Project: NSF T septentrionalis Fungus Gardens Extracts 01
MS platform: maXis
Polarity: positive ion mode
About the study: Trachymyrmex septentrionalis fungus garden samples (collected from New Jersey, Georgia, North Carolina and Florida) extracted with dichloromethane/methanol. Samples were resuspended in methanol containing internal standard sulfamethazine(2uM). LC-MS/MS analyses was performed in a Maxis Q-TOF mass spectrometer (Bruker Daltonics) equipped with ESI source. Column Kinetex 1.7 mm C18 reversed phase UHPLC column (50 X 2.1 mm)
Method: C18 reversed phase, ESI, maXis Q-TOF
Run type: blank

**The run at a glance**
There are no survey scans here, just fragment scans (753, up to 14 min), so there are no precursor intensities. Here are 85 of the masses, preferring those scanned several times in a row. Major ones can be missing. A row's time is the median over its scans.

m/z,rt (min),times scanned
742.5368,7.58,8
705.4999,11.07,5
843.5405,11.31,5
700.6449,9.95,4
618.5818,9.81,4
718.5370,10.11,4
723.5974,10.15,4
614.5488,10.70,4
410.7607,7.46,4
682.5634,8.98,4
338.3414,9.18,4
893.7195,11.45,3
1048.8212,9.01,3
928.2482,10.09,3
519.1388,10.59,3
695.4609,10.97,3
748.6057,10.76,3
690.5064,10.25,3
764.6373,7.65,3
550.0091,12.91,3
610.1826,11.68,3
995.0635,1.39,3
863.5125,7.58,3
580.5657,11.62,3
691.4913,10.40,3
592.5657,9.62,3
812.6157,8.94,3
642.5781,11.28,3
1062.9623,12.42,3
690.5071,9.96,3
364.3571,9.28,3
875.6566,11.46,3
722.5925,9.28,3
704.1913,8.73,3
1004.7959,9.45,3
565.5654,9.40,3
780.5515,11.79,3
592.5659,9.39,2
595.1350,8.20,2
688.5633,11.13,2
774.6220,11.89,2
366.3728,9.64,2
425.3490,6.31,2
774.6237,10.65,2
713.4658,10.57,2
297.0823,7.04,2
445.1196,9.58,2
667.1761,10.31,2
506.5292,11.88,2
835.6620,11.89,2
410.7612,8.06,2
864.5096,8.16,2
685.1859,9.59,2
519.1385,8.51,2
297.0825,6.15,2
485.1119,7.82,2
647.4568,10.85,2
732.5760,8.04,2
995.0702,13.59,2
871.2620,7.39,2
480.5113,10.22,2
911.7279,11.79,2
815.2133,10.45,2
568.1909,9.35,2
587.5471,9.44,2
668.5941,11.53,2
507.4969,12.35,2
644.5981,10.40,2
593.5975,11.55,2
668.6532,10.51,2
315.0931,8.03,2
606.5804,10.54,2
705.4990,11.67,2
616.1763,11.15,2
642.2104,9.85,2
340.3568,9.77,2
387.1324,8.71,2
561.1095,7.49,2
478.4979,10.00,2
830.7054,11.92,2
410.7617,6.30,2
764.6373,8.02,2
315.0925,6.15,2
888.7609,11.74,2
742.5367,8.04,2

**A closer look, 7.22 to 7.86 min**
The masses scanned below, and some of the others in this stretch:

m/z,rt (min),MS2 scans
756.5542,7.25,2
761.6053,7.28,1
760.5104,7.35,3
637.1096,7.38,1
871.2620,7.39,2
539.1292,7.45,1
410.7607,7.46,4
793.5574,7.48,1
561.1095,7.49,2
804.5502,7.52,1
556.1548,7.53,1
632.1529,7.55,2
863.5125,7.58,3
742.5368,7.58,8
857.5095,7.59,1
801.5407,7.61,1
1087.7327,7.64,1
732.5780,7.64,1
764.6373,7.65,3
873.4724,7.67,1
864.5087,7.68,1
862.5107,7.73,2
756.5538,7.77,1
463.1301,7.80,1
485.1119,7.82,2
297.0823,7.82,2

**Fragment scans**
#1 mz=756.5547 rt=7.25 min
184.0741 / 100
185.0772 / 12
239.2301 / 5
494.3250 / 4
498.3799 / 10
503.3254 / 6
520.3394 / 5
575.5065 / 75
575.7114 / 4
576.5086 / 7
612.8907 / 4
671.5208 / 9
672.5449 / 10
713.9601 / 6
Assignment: phosphatidylcholine; PC 34:3; C42H78NO8P; [M+H]+. Sum composition; the individual chains are not resolved.
Peak assignments: 184.0741 C5H15NO4P+; 520.3394 C26H51NO7P+; 575.5065 C40H65NO+•

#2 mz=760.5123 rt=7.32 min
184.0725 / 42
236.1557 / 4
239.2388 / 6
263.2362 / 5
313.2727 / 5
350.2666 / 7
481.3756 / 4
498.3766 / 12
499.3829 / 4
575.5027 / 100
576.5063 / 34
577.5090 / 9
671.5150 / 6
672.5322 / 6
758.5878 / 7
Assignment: Fragments are those of a phosphatidylserine. Mass fits PS 34:2, C40H74NO10P, as [M+H]+. Only the total of carbons and double bonds is known.
Peak assignments: 263.2362 C18H31O+; 313.2727 C19H37O3+; 498.3766 C28H52NO6+; 575.5027 C37H67O4+; 672.5322 C38H75NO6P+ loss of C2O4

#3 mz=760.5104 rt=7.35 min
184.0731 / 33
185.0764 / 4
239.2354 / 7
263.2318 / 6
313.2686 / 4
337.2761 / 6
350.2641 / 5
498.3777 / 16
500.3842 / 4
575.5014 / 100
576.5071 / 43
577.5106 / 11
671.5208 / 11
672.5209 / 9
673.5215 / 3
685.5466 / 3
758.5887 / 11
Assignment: Fragments are those of a phosphatidylserine. Mass fits PS 34:2, C40H74NO10P, as [M+H]+.
Peak assignments: 498.3777 C28H52NO6+; 575.5014 C37H67O4+

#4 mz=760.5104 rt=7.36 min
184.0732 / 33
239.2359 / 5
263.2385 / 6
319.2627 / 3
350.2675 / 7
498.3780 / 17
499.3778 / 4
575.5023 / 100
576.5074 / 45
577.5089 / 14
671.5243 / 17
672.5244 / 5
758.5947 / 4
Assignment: Fragments are those of a phosphatidylserine. Mass fits PS 34:2, C40H74NO10P, as [M+H]+. Sum composition; the individual chains are not resolved.
Peak assignments: 239.2359 C16H31O+; 350.2675 C21H36NO3+; 498.3780 C28H52NO6+; 575.5023 C37H67O4+

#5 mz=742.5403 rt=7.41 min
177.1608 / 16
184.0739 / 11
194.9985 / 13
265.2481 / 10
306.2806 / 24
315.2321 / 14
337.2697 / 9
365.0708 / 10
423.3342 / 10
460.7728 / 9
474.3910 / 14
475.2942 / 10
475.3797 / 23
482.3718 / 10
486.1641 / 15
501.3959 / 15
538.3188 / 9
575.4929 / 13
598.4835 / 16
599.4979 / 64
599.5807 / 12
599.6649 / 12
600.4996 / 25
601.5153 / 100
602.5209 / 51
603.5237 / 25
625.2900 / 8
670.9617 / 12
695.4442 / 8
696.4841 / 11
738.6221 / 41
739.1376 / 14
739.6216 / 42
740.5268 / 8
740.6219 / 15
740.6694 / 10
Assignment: Best ion formula, uncertain: C41H77NO8P+.

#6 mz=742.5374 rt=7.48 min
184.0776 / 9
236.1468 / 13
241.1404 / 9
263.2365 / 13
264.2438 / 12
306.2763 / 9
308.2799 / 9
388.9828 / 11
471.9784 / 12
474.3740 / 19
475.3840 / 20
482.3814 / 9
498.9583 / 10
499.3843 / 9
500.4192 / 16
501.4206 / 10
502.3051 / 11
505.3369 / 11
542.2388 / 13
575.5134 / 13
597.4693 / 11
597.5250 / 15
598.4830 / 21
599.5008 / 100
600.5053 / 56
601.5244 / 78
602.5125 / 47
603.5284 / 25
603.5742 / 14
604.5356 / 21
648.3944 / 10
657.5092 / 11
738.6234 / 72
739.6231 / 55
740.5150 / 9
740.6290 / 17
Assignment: The ion is C41H77NO8P+.

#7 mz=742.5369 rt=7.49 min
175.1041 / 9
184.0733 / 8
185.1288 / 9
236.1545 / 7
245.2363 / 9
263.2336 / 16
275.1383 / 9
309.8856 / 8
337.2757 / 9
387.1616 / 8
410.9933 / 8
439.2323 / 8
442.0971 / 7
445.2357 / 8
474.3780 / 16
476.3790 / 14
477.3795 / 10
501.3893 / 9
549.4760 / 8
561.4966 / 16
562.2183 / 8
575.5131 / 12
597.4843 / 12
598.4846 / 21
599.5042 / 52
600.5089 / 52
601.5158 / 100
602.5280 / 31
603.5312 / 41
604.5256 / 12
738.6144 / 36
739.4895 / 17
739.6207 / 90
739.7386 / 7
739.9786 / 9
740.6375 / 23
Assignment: The ion is C41H77NO8P+. Class: Glycerophospholipids.
Peak assignments: 184.0733 C5H15NO4P+; 445.2357 C22H38O7P+; 575.5131 C34H72O4P+; 598.4846 C38H64NO4+; 599.5042 C39H67O4+; 600.5089 C35H71NO4P+; 601.5158 C39H69O4+; 602.5280 C35H73NO4P+; 603.5312 C39H71O4+

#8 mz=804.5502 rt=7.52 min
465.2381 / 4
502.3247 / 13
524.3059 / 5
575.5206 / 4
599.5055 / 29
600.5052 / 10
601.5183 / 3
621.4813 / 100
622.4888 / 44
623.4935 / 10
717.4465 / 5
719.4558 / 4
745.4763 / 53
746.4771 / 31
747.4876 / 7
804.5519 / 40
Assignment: Tentatively the lipid PC 36:4 (C44H80NO8P, [M+Na]+).
Peak assignments: 502.3247 C24H50NNaO6P+; 717.4465 C39H67NaO8P+ loss of C5H13N; 745.4763 C41H71NaO8P+ loss of C3H9N; 804.5519 C44H80NNaO8P+ precursor

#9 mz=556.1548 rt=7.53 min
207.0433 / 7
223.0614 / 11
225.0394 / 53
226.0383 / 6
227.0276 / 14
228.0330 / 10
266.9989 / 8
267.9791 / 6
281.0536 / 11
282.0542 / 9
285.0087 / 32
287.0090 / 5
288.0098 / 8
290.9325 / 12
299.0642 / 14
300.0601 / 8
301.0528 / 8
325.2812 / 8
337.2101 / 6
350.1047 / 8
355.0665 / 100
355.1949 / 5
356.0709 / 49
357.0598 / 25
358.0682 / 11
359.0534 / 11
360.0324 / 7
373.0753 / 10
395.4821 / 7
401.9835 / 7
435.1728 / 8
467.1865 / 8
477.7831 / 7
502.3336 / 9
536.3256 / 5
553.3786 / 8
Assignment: No confident formula. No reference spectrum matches.

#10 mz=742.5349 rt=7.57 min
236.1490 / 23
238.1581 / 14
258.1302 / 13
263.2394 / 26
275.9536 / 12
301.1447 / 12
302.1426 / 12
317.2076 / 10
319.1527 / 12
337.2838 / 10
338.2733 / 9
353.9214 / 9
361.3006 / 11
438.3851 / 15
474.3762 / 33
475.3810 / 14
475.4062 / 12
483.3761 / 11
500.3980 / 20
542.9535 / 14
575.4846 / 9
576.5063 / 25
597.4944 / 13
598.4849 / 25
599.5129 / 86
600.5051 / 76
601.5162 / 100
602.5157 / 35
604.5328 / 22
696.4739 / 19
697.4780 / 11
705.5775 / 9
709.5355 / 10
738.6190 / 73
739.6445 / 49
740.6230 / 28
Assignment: Level 3: PE 36:3 | C41H76NO8P | [M+H]+.
Peak assignments: 236.1490 C10H22NO5+; 238.1581 C17H20N+; 575.4846 C40H63O2+; 598.4849 C38H64NO4+; 599.5129 C36H72O4P+; 601.5162 C39H69O4+; 602.5157 C38H68NO4+; 696.4739 C39H69O8P+•; 697.4780 C39H70O8P+ loss of C2H7N

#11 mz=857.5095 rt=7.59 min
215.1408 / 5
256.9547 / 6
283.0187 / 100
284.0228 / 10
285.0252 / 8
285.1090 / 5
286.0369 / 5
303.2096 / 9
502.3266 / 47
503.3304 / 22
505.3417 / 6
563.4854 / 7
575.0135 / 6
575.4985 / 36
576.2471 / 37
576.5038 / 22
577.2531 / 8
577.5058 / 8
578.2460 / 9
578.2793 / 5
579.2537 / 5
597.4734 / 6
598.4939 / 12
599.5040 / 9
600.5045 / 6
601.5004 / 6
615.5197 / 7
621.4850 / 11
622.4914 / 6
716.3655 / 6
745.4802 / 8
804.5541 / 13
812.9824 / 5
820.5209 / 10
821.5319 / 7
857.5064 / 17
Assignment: Tentatively the lipid PI 34:2 (C43H79O13P, [M+Na]+). A better scan would help confirm this.
Peak assignments: 215.1408 C13H20NaO+; 283.0187 C6H13NaO9P+; 303.2096 C23H27+; 563.4854 C32H67O7+; 575.4985 C35H68NaO4+; 597.4734 C35H65O7+; 599.5040 C39H67O4+; 601.5004 C35H69O7+; 615.5197 C36H71O7+; 857.5064 C43H79NaO13P+ precursor

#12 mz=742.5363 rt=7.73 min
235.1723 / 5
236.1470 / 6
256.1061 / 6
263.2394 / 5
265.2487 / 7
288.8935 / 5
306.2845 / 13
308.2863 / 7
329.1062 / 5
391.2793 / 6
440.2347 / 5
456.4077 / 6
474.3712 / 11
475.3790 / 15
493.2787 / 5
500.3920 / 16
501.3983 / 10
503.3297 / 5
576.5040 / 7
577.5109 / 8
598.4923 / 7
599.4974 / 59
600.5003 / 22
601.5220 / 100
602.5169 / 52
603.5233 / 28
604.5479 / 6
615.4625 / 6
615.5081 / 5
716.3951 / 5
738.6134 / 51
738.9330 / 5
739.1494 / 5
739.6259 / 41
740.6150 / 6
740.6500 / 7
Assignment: [M+H]+ of PE 36:3, C41H76NO8P (rule-based lipid annotation). Sum composition; the individual chains are not resolved.
Peak assignments: 474.3712 C26H53NO4P+; 475.3790 C30H51O4+; 615.5081 C36H72O5P+

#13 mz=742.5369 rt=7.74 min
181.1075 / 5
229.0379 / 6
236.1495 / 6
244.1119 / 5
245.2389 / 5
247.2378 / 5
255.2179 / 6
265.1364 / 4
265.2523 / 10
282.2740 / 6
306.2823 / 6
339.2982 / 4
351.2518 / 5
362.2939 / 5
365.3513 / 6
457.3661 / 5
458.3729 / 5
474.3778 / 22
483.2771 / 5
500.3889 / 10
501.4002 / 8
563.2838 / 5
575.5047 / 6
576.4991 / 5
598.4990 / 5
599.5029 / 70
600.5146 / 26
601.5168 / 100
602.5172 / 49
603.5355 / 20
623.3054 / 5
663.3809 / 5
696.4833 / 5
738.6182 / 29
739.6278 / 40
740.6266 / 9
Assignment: Lipid: PE 36:3 (C41H76NO8P, [M+H]+). Sum composition; the individual chains are not resolved.
Peak assignments: 181.1075 C7H17O5+; 236.1495 C10H22NO5+; 244.1119 C18H14N+; 265.2523 C18H33O+; 351.2518 C21H35O4+; 457.3661 C30H49O3+; 575.5047 C37H67O4+; 576.4991 C36H66NO4+; 599.5029 C39H67O4+; 601.5168 C39H69O4+; 603.5355 C39H71O4+

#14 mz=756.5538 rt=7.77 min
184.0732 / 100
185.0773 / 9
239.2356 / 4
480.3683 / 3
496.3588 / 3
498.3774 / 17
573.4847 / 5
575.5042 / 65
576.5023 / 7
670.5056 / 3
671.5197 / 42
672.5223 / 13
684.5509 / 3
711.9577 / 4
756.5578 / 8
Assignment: PC 34:3, C42H78NO8P, [M+H]+; phosphatidylcholine by its class-specific fragments.
Peak assignments: 184.0732 C5H15NO4P+; 239.2356 C16H31O+; 573.4847 C37H65O4+; 575.5042 C37H67O4+; 756.5578 C42H79NO8P+ precursor

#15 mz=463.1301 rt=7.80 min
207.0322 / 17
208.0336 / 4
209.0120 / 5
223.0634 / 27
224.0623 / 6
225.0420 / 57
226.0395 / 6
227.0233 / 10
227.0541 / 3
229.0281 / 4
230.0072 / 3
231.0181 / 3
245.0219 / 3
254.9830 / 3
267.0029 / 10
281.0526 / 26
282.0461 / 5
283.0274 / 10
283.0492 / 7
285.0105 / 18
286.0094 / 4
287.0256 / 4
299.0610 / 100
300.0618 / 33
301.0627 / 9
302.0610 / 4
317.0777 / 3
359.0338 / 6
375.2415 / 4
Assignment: No confident formula. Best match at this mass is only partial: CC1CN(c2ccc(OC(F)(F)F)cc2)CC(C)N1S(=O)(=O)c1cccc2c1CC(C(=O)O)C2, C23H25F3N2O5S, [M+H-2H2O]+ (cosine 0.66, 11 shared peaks).

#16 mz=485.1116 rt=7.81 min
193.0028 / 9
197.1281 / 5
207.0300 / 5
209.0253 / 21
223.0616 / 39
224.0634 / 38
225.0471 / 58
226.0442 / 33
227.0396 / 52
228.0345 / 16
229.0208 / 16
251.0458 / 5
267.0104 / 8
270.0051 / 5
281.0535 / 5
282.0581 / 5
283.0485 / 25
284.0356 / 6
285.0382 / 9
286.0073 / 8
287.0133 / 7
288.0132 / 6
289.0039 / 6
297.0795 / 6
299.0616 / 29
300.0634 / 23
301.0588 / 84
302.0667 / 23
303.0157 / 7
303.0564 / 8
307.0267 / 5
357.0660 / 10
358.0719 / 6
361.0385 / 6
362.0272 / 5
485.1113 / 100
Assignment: Reads as siloxane background ion.

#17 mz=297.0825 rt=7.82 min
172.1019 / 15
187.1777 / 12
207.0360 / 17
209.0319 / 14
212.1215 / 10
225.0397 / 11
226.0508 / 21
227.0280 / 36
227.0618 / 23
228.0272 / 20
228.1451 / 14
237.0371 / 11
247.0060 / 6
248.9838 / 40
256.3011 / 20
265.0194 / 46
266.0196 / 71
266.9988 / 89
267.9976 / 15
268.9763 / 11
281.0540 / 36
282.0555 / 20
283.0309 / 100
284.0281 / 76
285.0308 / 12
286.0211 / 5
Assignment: Reads as siloxane background ion. A better scan would help confirm this.

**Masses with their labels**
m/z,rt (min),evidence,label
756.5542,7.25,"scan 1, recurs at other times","PC 34:3, C42H78NO8P [M+H]+ (perhaps background, or a peak's tail)"
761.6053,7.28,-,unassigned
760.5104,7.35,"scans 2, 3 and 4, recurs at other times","PS 34:2, C40H74NO10P [M+H]+ (perhaps background, or a peak's tail)"
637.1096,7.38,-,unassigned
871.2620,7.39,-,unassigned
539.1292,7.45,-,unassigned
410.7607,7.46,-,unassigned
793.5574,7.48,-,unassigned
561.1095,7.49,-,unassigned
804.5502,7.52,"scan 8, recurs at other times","tentatively PC 36:4, C44H80NO8P [M+Na]+ (perhaps background, or a peak's tail)"
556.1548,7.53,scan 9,unassigned
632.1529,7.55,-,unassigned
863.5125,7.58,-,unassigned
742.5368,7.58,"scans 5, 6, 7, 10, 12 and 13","PE 36:3, C41H76NO8P [M+H]+"
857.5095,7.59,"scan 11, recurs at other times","tentatively PI 34:2, C43H79O13P [M+Na]+ (perhaps background, or a peak's tail)"
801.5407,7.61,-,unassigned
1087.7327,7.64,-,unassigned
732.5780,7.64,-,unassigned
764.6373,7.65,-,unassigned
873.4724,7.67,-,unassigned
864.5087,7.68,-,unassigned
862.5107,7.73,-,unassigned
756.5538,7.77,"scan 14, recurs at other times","PC 34:3, C42H78NO8P [M+H]+ (perhaps background, or a peak's tail)"
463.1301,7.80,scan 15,unassigned
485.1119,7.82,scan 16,probably a siloxane background ion
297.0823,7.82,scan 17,probably a siloxane background ion